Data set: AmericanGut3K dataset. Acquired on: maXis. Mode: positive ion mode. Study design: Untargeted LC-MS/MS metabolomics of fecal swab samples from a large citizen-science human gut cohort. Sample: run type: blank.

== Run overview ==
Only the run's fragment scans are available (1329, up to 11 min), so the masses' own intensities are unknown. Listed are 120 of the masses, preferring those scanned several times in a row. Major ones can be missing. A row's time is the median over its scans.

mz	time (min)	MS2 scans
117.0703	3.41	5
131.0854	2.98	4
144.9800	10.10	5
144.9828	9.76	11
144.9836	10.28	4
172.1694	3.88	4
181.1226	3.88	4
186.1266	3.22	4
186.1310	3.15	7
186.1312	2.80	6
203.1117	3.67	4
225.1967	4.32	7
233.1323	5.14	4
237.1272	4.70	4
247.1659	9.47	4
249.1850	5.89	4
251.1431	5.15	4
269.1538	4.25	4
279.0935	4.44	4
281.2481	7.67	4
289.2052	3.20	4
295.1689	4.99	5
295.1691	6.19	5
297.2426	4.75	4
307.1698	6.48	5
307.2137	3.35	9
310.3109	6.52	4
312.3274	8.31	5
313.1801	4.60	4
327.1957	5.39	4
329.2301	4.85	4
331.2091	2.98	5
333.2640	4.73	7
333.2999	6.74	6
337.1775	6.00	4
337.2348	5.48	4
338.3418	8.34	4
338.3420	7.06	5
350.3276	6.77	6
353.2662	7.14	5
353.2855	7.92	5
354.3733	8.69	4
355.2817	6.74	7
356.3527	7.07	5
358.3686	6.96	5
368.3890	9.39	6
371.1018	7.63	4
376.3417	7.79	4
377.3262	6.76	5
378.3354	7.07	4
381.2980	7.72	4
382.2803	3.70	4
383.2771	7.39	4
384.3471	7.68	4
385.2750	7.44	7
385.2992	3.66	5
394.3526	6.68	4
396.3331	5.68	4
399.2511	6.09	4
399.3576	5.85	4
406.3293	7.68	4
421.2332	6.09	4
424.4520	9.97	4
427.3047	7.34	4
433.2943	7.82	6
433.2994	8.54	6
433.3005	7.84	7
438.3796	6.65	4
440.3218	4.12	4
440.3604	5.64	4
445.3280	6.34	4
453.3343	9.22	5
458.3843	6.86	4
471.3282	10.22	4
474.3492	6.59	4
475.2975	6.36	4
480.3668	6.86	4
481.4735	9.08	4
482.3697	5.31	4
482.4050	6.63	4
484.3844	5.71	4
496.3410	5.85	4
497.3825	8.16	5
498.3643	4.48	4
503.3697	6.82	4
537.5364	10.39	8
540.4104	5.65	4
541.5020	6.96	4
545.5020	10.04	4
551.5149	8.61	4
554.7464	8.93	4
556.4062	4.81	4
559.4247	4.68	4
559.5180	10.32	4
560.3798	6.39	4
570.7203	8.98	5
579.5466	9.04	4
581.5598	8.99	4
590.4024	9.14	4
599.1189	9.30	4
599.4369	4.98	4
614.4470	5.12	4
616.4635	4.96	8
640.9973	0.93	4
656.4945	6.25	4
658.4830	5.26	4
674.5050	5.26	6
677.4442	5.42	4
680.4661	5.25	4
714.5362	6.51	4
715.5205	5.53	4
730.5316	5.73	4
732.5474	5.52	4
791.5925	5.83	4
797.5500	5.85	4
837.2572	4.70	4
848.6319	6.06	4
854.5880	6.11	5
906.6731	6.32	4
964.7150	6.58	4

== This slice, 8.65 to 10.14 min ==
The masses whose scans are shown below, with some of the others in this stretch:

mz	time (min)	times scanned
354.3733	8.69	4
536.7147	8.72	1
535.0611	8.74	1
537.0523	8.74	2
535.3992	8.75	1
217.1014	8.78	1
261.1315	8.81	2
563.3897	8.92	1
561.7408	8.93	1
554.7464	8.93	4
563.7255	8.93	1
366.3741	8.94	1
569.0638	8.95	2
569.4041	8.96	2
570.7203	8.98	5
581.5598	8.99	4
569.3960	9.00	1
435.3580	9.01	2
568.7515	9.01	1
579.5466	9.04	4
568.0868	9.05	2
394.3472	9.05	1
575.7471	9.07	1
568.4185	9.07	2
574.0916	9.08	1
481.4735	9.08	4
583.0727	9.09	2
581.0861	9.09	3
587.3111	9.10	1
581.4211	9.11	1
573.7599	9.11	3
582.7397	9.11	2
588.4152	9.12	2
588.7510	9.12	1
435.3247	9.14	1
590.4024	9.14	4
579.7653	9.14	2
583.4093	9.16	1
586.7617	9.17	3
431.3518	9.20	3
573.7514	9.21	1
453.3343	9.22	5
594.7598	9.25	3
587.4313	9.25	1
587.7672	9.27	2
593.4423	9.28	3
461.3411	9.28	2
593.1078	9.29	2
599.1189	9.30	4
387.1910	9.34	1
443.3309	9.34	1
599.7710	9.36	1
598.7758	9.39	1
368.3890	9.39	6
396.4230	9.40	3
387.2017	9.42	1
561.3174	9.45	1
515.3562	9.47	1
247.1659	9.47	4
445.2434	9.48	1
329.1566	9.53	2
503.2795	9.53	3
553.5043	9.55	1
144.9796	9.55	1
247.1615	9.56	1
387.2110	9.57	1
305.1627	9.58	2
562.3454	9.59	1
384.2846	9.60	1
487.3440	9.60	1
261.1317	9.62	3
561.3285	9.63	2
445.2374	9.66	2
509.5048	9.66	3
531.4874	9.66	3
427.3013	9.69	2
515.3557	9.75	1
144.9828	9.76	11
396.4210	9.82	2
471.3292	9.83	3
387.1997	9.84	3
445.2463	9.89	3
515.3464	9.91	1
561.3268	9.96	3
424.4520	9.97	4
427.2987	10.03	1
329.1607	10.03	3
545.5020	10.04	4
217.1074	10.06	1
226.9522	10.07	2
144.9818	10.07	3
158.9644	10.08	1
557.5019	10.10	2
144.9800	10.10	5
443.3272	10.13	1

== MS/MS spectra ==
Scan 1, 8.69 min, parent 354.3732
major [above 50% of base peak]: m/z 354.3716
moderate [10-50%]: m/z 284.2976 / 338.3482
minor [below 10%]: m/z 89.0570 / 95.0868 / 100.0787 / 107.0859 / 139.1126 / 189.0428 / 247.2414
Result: Ion formula C23H48NO+; adduct and structure open. This scan alone may not settle the call.

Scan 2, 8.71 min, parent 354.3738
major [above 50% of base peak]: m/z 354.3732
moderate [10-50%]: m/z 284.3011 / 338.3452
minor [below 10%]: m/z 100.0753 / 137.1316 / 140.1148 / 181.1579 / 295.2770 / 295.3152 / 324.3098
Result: Ion formula probably C23H48NO+. This scan alone may not settle the call.

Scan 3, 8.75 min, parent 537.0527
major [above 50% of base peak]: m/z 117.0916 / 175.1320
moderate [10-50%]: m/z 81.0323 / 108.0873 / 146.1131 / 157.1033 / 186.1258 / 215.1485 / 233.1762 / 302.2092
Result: By mass alone: 117.0916 C6H13O2+.

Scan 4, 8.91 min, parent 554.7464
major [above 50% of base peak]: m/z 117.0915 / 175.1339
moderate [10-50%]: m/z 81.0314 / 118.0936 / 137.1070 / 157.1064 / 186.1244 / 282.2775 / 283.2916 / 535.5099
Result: By mass alone: 137.1070 C8H13N2+, 117.0915 C6H13O2+.

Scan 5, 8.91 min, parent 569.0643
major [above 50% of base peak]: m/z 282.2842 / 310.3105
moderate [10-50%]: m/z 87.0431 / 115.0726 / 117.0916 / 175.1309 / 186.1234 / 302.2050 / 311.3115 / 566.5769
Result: By mass alone: 117.0916 C6H13O2+, 87.0431 C4H7O2+.

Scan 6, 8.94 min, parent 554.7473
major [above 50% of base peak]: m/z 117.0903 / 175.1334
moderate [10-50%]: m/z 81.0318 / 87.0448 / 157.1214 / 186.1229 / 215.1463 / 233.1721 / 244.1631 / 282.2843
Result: By mass alone: 87.0448 C4H7O2+.

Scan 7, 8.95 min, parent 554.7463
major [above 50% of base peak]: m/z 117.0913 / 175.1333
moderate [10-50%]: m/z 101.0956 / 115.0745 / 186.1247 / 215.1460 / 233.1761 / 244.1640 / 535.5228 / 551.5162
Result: By mass alone: 117.0913 C6H13O2+.

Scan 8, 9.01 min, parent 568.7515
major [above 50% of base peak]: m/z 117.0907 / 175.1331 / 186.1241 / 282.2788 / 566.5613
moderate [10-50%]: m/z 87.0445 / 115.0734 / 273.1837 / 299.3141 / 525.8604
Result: By mass alone: 87.0445 C4H7O2+.

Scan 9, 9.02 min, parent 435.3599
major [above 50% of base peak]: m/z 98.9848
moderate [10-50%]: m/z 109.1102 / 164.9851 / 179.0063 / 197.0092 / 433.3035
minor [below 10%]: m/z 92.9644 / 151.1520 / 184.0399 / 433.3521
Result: Ion formula C24H52O4P+; adduct and structure open. Estimated probability 0.92.
Peaks: 98.9848: H4O4P+
Structure candidates for C24H51O4P [M+H]+, most likely first: Tris(2-ethylhexyl)phosphate, CCCCC(CC)COP(=O)(OCC(CC)CCCC)OCC(CC)CCCC (24%); didodecyl hydrogen phosphate, CCCCCCCCCCCCOP(=O)(O)OCCCCCCCCCCCC (6%); tetracosyl dihydrogen phosphate, CCCCCCCCCCCCCCCCCCCCCCCCOP(=O)(O)O (4%); trioctyl phosphate, CCCCCCCCOP(=O)(OCCCCCCCC)OCCCCCCCC (4%); not listed (62%)

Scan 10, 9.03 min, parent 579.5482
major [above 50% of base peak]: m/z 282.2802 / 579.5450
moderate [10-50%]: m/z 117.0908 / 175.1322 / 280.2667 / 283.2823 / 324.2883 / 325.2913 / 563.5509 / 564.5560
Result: Ion formula probably C36H71N2O3+. This scan alone may not settle the call.

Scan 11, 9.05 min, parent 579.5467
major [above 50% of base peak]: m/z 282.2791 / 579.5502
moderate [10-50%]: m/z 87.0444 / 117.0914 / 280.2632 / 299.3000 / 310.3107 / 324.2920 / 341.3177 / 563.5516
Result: By mass alone: 117.0914 C6H13O2+, 87.0444 C4H7O2+.

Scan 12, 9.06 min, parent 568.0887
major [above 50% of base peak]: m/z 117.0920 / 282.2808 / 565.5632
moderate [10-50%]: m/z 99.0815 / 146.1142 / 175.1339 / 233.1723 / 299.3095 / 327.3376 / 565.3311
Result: No confident match or formula.

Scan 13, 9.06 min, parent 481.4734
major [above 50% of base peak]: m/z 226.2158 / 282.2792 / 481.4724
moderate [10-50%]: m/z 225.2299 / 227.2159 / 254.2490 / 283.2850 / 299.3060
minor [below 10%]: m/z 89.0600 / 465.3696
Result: Formula candidates: C30H61N2O2+, score 0.41. By mass alone: 89.0600 C4H9O2+.

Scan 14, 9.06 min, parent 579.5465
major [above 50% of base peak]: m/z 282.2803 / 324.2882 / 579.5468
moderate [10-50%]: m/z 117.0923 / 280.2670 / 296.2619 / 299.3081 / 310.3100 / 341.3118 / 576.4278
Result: Ion formula probably C36H71N2O3+. This scan alone may not settle the call.

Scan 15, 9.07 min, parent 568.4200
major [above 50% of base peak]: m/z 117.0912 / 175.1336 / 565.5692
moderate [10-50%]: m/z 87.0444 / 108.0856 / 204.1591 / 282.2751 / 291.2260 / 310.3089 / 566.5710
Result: Ion formula probably C32H58NO7+. This scan alone may not settle the call. Estimated probability 0.74.
Peaks: 87.0444: C4H7O2+; 117.0912: C6H13O2+; 175.1336: C9H19O3+; 204.1591: C10H22NO3+; 310.3089: C20H40NO+

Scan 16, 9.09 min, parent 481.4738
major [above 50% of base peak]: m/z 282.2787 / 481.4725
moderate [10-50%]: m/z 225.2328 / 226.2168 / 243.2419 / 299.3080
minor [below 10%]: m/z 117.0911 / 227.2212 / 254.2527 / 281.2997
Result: Formula candidates: C30H61N2O2+, score 0.38. By mass alone: 117.0911 C6H13O2+.

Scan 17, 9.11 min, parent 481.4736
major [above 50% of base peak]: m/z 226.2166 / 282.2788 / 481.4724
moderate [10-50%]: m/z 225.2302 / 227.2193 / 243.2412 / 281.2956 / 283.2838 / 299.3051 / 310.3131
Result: Formula candidates: C30H61N2O2+, score 0.44.

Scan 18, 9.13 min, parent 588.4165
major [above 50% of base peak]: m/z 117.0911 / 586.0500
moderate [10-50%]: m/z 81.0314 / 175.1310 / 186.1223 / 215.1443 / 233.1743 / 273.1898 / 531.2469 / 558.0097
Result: By mass alone: 117.0911 C6H13O2+.

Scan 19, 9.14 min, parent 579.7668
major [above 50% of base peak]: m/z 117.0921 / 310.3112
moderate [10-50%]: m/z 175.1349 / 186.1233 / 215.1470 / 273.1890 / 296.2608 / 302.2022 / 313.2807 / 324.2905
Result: No annotation.

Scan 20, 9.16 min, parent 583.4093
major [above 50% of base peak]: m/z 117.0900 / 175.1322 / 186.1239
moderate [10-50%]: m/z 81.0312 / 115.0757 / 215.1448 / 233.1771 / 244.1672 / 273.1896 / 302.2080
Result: By mass alone: 115.0757 C6H11O2+.

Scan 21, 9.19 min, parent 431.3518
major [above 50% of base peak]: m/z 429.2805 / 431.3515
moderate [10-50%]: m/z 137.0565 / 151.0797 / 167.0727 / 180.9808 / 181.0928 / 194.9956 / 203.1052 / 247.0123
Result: Ion formula probably C28H47O3+. Some main peaks are unassigned, so the spectrum may be mixed.

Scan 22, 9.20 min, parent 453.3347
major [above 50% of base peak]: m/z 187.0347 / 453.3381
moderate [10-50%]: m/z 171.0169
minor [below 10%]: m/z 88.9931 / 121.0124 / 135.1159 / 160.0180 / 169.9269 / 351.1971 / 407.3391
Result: Ion formula probably C30H45O3+. This scan alone may not settle the call. Some main peaks are unassigned, so the spectrum may be mixed.

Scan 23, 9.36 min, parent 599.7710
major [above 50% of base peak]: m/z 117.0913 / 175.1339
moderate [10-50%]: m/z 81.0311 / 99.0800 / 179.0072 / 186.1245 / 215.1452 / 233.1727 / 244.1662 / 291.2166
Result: By mass alone: 117.0913 C6H13O2+.

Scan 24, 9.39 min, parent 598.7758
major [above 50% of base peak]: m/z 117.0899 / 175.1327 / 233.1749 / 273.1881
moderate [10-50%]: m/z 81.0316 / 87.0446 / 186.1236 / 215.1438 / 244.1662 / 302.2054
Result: By mass alone: 87.0446 C4H7O2+.

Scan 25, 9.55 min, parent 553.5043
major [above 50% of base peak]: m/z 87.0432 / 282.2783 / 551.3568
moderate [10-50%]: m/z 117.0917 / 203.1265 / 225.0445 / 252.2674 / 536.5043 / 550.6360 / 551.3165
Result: By mass alone: 117.0917 C6H13O2+, 87.0432 C4H7O2+.

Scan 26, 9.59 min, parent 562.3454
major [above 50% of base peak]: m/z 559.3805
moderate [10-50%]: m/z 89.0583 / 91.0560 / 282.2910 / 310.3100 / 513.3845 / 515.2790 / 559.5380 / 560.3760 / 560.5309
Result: Unknown.

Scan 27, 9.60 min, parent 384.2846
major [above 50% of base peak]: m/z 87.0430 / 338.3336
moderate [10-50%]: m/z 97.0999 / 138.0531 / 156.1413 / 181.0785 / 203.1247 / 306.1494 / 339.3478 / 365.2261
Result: By mass alone: 97.0999 C7H13+, 87.0430 C4H7O2+.

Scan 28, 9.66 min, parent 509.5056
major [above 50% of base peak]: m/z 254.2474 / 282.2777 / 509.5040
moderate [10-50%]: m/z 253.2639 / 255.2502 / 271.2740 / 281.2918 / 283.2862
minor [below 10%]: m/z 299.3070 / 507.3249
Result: Likely formula C32H64N2O2 ([M+H]+, ion C32H65N2O2+). Estimated probability 0.94. Class: Fatty Acyls.
Peaks: 253.2639: C16H33N2+; 254.2474: C16H32NO+; 271.2740: C16H35N2O+; 282.2777: C18H36NO+; 299.3070: C18H39N2O+; 509.5040: C32H65N2O2+ precursor
Structure candidates for C32H64N2O2 [M+H]+, most likely first: N-[2-(tetradecanoylamino)ethyl]hexadecanamide, CCCCCCCCCCCCCCCC(=O)NCCNC(=O)CCCCCCCCCCCCC (50%); not listed (50%)

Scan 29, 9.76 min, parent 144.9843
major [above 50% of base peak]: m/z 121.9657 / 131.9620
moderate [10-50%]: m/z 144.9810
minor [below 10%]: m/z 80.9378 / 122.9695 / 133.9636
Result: Reads as inorganic or metal-containing ion. This scan alone may not settle the call. Estimated probability 0.65.

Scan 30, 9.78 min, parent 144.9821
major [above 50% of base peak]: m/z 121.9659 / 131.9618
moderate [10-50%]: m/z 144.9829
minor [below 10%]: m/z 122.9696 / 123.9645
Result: Reads as inorganic or metal-containing ion. Estimated probability 0.80.

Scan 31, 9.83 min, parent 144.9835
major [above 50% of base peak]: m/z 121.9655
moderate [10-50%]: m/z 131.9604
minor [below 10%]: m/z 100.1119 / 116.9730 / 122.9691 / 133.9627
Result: Reads as inorganic or metal-containing ion. Estimated probability 0.80.

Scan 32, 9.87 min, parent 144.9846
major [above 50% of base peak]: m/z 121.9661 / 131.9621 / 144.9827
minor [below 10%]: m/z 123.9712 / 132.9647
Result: Probably not a sample metabolite as such: chromium adduct ion, CrC2H7NO3+. Estimated probability 0.86.

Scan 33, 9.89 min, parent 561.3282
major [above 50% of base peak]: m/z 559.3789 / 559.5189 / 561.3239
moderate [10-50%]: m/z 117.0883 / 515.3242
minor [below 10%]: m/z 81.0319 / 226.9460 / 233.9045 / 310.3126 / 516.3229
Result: Losses from the precursor: CH2O2 to 515.3242.

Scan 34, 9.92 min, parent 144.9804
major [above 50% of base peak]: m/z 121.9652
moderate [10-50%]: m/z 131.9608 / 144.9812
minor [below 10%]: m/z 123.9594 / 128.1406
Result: Reads as inorganic or metal-containing ion. Estimated probability 0.80.

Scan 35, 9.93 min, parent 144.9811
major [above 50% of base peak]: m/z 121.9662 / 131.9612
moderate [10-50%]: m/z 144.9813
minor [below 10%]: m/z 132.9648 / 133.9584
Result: Reads as inorganic or metal-containing ion. Estimated probability 0.80.

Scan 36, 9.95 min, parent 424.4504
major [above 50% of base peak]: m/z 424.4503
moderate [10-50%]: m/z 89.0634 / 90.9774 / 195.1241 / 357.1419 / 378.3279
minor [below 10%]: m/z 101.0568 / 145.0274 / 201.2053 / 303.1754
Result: Ion formula probably C28H58NO+. This scan alone may not settle the call.

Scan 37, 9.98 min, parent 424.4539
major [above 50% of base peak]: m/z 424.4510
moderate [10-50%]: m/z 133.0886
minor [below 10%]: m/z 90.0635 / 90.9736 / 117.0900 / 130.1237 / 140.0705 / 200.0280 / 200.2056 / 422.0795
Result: Ion formula probably C28H58NO+. This scan alone may not settle the call.

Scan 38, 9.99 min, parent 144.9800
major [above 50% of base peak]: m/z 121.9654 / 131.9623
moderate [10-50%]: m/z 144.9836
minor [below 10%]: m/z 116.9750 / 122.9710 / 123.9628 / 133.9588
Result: Reads as inorganic or metal-containing ion. Estimated probability 0.80.

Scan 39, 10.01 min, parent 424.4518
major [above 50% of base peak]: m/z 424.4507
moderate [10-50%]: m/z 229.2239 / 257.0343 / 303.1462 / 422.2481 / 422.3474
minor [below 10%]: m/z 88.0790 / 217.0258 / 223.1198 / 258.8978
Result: Ion formula probably C28H58NO+. This scan alone may not settle the call.

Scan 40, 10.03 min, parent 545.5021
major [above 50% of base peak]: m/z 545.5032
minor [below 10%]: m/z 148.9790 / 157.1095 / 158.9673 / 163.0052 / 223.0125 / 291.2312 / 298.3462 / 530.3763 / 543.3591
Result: Ion formula probably C33H66N2NaO2+. This ion alone may not settle the call.

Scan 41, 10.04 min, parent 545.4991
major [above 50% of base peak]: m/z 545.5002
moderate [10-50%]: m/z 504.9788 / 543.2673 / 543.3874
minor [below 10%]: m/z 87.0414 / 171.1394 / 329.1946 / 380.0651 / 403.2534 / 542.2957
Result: Ion formula probably C33H66N2NaO2+. This ion alone may not settle the call.

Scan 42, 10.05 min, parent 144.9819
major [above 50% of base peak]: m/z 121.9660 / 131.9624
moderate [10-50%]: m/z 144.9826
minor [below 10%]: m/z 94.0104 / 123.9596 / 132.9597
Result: Ion formula probably C2H7ClO3P+. This scan alone may not settle the call. Some main peaks are unassigned, so the spectrum may be mixed.

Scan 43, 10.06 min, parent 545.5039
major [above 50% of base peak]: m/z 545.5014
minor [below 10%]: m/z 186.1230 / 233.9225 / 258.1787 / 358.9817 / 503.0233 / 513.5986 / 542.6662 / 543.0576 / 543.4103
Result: Ion formula probably C33H66N2NaO2+. This ion alone may not settle the call.

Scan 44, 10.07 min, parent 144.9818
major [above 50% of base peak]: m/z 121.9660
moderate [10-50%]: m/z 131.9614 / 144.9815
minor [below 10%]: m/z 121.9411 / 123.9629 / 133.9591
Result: Reads as inorganic or metal-containing ion. Estimated probability 0.80.

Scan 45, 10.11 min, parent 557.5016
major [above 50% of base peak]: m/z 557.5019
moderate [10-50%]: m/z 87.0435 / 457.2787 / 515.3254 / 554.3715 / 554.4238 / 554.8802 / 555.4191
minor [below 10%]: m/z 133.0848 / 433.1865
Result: By mass alone: 87.0435 C4H7O2+.

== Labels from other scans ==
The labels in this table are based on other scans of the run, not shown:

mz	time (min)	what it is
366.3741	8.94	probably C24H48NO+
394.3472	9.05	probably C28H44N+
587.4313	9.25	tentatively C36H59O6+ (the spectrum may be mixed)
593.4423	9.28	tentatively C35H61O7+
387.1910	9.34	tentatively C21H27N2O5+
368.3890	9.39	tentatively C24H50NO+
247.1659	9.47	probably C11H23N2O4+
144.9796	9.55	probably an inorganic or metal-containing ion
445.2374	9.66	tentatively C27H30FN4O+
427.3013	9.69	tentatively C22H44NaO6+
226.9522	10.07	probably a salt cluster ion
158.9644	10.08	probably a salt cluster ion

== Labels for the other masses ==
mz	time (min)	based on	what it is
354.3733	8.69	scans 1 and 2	probably C23H48NO+
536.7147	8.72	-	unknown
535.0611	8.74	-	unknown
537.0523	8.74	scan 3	unknown
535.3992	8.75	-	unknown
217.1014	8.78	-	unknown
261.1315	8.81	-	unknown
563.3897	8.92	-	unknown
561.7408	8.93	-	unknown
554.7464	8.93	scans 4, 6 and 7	unknown
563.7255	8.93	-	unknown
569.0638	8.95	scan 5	unknown
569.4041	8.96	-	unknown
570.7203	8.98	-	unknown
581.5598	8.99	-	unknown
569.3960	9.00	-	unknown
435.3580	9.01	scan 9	C24H52O4P+
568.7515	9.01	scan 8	unknown
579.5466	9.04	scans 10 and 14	tentatively C36H71N2O3+
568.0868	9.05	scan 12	unknown
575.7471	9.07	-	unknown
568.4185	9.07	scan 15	tentatively C32H58NO7+
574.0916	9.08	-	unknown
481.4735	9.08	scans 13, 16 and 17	unknown
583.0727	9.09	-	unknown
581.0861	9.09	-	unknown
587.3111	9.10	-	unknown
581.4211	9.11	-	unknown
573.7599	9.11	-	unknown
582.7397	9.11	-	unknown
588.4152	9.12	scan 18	unknown
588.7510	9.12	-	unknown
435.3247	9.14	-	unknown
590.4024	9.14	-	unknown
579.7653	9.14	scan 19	unknown
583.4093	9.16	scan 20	unknown
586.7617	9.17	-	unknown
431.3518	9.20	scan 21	tentatively C28H47O3+ (the spectrum may be mixed)
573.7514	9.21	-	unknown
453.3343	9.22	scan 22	tentatively C30H45O3+ (the spectrum may be mixed)
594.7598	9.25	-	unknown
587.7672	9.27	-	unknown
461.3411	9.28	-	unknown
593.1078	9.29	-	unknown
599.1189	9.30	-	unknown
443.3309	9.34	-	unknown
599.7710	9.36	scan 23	unknown
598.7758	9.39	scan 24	unknown
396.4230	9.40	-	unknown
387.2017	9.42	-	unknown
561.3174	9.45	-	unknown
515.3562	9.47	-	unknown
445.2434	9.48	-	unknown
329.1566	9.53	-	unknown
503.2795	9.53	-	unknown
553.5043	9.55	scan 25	unknown
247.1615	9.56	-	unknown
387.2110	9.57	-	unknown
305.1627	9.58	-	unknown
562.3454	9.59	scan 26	unknown
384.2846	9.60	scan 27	unknown
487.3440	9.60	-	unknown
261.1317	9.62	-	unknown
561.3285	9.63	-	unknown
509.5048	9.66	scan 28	probably C32H64N2O2 [M+H]+
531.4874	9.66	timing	probably [M+Na]+ of the molecule that gives 509.5048 (C32H64N2O2)
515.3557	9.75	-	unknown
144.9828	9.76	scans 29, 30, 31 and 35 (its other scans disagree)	probably an inorganic or metal-containing ion
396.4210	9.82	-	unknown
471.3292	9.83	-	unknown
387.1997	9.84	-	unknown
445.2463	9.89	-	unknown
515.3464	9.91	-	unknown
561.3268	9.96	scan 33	unknown
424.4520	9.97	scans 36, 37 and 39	tentatively C28H58NO+
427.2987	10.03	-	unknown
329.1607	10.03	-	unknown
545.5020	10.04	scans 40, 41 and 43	tentatively C33H66N2NaO2+
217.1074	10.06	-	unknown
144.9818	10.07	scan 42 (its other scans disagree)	tentatively C2H7ClO3P+ (the spectrum may be mixed)
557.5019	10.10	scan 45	unknown
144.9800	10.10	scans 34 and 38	probably an inorganic or metal-containing ion
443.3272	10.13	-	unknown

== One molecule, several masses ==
- At 9.66 min, 2 masses probably come from one molecule, C32H64N2O2: 509.5048 [M+H]+ and 531.4874 [M+Na]+.